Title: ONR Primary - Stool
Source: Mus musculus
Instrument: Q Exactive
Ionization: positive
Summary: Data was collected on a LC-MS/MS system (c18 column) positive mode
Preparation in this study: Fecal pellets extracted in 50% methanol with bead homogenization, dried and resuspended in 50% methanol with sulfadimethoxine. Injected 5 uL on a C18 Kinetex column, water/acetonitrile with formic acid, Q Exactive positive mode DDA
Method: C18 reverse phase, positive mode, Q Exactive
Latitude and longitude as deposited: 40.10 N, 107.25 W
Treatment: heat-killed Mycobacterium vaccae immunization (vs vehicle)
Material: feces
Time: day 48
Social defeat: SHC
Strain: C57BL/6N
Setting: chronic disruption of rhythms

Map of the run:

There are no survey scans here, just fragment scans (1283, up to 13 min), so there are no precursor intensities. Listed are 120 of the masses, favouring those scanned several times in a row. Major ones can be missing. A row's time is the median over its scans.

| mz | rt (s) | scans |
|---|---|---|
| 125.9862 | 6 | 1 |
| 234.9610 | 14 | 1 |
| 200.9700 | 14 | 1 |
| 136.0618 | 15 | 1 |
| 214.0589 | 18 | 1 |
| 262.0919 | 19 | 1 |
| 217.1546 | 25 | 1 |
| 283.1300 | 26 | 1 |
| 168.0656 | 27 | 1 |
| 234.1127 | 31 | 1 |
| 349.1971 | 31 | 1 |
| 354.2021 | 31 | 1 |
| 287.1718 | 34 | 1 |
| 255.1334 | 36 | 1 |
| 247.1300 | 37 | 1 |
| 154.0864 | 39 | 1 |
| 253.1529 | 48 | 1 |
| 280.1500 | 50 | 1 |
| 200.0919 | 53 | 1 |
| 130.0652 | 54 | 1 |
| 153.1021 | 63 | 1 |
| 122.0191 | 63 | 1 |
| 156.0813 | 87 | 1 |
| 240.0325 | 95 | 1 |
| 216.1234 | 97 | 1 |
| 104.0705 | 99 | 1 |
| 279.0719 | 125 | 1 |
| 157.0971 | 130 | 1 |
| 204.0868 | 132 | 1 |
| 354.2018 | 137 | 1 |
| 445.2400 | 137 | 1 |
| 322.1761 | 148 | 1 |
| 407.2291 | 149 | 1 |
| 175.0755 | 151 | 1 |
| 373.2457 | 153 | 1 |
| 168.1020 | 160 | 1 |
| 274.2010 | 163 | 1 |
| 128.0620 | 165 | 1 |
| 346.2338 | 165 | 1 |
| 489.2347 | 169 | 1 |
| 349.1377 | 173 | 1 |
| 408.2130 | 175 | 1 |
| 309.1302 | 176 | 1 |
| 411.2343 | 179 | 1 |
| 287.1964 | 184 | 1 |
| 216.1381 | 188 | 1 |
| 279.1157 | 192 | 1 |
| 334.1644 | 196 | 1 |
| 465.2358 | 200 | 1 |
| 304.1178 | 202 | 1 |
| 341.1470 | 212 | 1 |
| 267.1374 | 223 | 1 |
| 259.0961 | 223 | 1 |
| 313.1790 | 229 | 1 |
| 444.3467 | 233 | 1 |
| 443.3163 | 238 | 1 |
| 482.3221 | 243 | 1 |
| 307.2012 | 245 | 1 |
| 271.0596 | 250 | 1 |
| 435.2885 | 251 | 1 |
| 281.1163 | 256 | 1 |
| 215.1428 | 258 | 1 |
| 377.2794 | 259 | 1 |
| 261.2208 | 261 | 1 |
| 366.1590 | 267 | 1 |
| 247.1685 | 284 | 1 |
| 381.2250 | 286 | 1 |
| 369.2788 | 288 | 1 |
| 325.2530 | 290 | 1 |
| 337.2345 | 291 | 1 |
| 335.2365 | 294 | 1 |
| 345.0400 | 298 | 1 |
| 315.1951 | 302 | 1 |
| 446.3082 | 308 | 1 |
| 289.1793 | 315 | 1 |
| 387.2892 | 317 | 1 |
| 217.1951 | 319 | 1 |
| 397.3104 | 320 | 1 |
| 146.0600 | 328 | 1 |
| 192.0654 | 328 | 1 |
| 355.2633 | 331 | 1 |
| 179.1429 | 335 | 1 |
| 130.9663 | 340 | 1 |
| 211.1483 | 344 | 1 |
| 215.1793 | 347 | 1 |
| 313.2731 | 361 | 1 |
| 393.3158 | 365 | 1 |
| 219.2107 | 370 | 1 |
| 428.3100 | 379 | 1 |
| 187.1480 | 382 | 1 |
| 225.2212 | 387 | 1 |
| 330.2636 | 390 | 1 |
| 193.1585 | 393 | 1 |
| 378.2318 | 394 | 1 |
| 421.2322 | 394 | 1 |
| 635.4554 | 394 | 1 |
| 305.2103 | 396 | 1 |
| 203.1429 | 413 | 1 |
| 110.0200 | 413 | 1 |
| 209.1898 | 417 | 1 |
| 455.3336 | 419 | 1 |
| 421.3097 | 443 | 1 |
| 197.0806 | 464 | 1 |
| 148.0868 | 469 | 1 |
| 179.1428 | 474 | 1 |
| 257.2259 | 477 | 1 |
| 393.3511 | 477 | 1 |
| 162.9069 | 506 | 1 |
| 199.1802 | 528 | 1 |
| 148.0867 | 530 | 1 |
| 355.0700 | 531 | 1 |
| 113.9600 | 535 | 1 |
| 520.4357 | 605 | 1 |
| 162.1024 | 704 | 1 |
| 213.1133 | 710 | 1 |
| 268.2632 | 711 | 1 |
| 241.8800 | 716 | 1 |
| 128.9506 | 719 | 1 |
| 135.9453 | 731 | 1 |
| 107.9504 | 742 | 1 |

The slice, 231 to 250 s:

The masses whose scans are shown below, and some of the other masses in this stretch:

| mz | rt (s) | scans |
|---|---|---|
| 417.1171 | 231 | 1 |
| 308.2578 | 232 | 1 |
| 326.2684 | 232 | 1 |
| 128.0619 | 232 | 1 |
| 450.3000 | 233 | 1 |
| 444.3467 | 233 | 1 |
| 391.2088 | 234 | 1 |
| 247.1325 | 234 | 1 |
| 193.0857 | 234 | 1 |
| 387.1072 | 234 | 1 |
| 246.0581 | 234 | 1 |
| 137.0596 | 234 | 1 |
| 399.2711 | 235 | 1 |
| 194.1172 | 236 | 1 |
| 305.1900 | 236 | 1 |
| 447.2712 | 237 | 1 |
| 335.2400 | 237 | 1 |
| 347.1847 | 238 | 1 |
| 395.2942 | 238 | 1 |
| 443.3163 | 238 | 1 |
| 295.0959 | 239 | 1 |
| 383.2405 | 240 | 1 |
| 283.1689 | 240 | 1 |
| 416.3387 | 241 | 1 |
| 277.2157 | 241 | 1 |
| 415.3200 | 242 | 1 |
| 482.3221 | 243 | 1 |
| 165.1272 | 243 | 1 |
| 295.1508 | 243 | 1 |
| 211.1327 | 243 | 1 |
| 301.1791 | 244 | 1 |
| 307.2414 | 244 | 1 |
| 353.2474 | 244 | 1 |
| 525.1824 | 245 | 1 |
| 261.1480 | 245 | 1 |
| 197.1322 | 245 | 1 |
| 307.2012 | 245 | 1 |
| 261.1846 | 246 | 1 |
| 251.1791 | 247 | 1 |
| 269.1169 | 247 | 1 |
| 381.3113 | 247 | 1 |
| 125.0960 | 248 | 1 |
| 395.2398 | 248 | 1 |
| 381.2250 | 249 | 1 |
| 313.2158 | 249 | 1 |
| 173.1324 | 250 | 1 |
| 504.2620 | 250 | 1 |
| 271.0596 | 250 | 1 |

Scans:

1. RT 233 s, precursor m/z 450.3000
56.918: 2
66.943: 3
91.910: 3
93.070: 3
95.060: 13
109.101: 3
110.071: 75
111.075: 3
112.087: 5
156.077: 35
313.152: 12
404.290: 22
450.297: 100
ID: By mass alone: 156.077 C6H10N3O2+, 112.087 C5H10N3+, 110.071 C5H8N3+, 95.060 C5H7N2+. Commonly read as 110.071 (histidine immonium), though other structures fit. No confident formula. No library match.

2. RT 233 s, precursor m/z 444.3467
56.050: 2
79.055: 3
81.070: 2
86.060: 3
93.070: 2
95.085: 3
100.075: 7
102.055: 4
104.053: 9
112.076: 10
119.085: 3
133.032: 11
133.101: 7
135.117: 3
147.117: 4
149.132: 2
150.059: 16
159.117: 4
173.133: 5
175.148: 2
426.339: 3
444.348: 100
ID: Best ion formula, uncertain: C28H46NO3+. (p = 0.80)

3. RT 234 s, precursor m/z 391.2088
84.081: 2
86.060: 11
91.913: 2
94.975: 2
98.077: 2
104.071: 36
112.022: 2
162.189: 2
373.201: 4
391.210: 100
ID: Best ion formula, uncertain: C20H32NaO6+. This ion alone may not settle the call.

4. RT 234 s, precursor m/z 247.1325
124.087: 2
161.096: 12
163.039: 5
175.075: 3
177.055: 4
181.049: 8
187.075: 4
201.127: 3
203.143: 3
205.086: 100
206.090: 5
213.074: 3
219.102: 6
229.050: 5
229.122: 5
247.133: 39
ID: The ion is C15H19O3+. (p = 1.00)

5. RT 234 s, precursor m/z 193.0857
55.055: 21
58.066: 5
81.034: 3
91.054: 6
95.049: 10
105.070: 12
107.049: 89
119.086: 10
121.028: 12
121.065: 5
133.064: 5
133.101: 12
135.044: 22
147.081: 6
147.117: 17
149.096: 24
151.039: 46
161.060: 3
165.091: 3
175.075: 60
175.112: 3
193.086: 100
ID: The ion is C11H13O3+. (p = 1.00)

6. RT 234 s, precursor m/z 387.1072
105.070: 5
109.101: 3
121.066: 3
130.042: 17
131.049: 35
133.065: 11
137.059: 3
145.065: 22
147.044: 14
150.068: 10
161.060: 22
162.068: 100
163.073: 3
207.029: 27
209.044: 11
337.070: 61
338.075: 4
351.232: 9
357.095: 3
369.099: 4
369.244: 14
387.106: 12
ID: Cleomiscosin A, C20H18O8, [M+H]+, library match (level 2). SMILES COc1cc(C2Oc3c(OC)cc4ccc(=O)oc4c3OC2CO)ccc1O. Compound class: Lignans, neolignans and related compounds / Coumarinolignans.

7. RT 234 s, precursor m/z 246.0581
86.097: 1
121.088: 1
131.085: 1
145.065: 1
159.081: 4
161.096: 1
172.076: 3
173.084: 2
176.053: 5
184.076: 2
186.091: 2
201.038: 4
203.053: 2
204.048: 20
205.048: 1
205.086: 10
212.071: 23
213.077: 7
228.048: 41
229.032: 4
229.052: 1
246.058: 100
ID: Likely formula C13H11NO2S ([M+H]+, ion C13H12NO2S+). (p = 0.98)

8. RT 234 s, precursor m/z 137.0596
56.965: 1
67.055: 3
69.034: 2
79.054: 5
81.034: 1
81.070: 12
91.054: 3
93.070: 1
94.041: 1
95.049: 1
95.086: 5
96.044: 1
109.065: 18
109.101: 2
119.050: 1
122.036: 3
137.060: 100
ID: The ion is C8H9O2+. (p = 1.00)

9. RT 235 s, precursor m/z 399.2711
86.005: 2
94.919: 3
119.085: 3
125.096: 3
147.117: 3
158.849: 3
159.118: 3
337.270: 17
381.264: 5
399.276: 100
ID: By mass alone: 147.117 C11H15+, 125.096 C8H13O+, 119.085 C9H11+. No confident formula. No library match.

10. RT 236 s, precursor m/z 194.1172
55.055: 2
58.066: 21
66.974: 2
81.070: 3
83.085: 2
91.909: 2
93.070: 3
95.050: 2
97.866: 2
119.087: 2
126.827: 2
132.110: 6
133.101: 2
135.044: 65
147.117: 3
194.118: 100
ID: Neutral losses: C3H9N to 135.044. Tentatively (4-carboxyphenyl)methyl-trimethylazanium, C[N+](C)(C)Cc1ccc(C(=O)O)cc1 (C11H16NO2, [M]+). (p = 0.55).
Chance of each structure for C11H16NO2 [M]+:
(4-carboxyphenyl)methyl-trimethylazanium, C[N+](C)(C)Cc1ccc(C(=O)O)cc1: 0.55
(3-carboxyphenyl)methyl-trimethylazanium, C[N+](C)(C)Cc1cccc(C(=O)O)c1: 0.06
none of these: 0.39

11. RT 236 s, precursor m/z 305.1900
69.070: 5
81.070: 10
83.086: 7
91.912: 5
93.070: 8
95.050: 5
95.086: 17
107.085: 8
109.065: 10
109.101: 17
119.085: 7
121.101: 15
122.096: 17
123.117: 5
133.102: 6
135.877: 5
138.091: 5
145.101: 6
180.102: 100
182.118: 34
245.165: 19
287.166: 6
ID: By mass alone: 121.101 C9H13+, 109.101 C8H13+, 109.065 C7H9O+, 95.086 C7H11+, 81.070 C6H9+. No confident formula. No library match.

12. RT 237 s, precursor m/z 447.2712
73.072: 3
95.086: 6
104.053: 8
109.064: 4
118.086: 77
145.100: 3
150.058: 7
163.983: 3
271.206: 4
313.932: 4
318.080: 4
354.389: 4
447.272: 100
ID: By mass alone: 118.086 C5H12NO2+, 95.086 C7H11+. No confident formula. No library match.

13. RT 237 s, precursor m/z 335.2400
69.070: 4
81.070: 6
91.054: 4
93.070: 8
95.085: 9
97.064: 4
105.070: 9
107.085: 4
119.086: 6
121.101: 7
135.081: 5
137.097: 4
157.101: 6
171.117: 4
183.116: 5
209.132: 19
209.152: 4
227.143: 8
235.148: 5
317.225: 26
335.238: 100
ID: By mass alone: 121.101 C9H13+, 119.086 C9H11+, 105.070 C8H9+, 95.085 C7H11+, 93.070 C7H9+. No confident formula. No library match.

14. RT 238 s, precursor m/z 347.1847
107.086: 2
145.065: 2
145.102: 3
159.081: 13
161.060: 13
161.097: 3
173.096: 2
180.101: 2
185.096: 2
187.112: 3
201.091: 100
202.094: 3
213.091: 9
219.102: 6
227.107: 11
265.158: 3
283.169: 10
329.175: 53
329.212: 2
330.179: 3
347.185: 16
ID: The ion is C20H27O5+. (p = 1.00) Likely class: Prenol lipids.

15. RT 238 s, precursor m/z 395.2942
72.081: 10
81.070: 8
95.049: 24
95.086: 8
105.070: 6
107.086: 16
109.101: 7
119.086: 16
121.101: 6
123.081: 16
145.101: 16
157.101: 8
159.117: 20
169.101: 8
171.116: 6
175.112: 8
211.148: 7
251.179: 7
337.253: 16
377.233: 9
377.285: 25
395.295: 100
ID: Neutral losses: H2O to 377.285. By mass alone: 159.117 C12H15+, 145.101 C11H13+, 123.081 C8H11O+, 107.086 C8H11+, 95.049 C6H7O+. No confident formula. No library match.

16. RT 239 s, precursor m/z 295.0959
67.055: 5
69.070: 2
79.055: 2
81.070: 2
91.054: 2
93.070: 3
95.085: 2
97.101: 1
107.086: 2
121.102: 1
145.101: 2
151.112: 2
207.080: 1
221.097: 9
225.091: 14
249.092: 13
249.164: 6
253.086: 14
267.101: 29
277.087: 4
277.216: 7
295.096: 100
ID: The ion is C18H15O4+. (p = 1.00)

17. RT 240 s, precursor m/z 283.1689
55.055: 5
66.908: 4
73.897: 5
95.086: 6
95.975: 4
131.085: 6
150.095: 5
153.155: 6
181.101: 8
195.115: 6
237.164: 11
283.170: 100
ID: The ion is C19H23O2+. (p = 0.94)

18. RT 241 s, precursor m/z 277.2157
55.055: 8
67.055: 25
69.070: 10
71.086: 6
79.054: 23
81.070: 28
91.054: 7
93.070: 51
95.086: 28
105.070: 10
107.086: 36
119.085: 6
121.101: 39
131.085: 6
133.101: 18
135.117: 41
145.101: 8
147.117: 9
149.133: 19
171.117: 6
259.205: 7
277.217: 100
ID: The ion is C18H29O2+. (p = 1.00) Likely class: Fatty Acyls.

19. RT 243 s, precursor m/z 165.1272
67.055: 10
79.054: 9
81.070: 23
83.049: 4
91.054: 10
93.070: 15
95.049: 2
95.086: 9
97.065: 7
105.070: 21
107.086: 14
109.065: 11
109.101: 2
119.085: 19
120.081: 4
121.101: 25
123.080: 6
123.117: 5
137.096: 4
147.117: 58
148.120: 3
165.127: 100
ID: The ion is C11H17O+. (p = 1.00) Likely class: Organooxygen compounds.

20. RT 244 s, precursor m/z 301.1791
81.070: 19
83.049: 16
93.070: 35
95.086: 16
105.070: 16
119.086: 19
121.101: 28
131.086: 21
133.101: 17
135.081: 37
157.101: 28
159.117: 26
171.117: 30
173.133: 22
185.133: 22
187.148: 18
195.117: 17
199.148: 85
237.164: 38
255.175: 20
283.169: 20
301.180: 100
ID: The ion is C19H25O3+. (p = 0.99)

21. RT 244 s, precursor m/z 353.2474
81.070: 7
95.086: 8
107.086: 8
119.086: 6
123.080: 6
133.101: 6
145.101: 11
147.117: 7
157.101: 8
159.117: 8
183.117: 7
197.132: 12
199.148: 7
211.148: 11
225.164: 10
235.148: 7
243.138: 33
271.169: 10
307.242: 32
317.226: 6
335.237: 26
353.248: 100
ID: The ion is C24H33O2+. (p = 1.00) Likely class: Steroids and steroid derivatives.

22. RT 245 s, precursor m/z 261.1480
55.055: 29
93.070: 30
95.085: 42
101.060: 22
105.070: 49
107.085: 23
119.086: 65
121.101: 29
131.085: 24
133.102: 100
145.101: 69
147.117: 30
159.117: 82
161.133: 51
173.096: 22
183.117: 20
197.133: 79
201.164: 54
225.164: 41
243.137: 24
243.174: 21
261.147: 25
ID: The ion is C16H21O3+. (p = 0.99)

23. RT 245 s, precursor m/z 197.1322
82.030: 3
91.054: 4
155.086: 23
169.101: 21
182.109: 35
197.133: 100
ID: The ion is C15H17+. (p = 1.00)

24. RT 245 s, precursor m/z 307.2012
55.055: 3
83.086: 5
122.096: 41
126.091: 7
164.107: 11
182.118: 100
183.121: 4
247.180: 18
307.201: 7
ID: Best ion formula, uncertain: C17H27N2O3+. (p = 0.51)

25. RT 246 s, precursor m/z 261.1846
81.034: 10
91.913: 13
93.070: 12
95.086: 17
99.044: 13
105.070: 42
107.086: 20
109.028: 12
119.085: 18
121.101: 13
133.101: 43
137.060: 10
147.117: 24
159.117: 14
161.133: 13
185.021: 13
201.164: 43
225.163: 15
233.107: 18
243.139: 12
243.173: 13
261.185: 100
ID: Neutral losses: 2 H2O to 225.163, C2H4O2 to 201.164. Best ion formula, uncertain: C17H25O2+. A better scan would help confirm this. (p = 0.89)

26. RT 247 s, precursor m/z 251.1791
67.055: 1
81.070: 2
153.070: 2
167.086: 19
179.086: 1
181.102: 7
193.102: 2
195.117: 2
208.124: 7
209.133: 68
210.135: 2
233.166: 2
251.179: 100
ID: The ion is C19H23+. (p = 1.00)

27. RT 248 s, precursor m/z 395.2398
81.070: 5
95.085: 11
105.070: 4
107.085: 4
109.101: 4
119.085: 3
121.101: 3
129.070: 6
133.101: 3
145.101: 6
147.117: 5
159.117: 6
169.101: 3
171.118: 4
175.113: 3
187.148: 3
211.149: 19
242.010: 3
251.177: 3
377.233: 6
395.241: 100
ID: Likely formula C20H36O6 ([M+Na]+, ion C20H36NaO6+). (p = 0.95)

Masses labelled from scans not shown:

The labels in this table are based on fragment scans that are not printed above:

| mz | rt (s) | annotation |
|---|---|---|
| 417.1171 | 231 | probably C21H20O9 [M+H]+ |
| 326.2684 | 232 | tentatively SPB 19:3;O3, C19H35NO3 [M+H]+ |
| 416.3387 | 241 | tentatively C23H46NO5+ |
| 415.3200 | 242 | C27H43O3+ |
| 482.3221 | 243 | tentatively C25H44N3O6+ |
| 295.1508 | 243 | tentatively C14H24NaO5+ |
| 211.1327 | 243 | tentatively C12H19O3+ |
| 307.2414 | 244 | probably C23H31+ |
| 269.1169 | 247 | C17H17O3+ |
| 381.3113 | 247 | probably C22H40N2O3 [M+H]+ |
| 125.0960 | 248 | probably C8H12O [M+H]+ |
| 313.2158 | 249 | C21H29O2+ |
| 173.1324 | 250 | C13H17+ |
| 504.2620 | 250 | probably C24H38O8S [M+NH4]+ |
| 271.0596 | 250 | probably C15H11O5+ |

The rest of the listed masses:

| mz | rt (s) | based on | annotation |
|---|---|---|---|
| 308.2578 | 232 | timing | probably [M+H-H2O]+ of the molecule that gives 326.2684 (tentatively SPB 19:3;O3) |
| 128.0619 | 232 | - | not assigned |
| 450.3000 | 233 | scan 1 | not assigned |
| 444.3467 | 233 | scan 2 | tentatively C28H46NO3+ |
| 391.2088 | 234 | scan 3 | tentatively C20H32NaO6+ |
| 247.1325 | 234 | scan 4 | C15H19O3+ |
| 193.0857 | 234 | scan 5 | C11H13O3+ |
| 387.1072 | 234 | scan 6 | putatively Cleomiscosin A, C20H18O8 [M+H]+ |
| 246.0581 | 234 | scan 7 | probably C13H11NO2S [M+H]+ |
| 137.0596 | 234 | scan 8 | C8H9O2+ |
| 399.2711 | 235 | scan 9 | not assigned |
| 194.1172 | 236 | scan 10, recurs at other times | tentatively (4-carboxyphenyl)methyl-trimethylazanium, C11H16NO2 [M]+, usually a lab contaminant (perhaps background, or a peak's tail) |
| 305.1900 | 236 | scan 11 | not assigned |
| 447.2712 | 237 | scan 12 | not assigned |
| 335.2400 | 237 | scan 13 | not assigned |
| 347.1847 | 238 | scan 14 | C20H27O5+ |
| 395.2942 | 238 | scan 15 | not assigned |
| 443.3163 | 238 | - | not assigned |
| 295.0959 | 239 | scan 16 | C18H15O4+ |
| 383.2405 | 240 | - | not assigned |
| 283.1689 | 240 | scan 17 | C19H23O2+ |
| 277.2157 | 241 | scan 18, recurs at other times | C18H29O2+ (perhaps background, or a peak's tail) |
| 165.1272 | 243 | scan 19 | C11H17O+ |
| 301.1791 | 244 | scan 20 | C19H25O3+ |
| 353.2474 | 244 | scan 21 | C24H33O2+ |
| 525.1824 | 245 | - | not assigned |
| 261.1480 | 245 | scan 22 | C16H21O3+ |
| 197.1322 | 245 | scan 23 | C15H17+ |
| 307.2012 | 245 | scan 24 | tentatively C17H27N2O3+ |
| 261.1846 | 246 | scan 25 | tentatively C17H25O2+ |
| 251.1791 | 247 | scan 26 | C19H23+ |
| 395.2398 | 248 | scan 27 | probably C20H36O6 [M+Na]+ |
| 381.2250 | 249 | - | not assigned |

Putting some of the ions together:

- At 232 s, 2 masses probably come from one molecule, tentatively SPB 19:3;O3 (C19H35NO3): 326.2684 [M+H]+ and 308.2578 [M+H-H2O]+.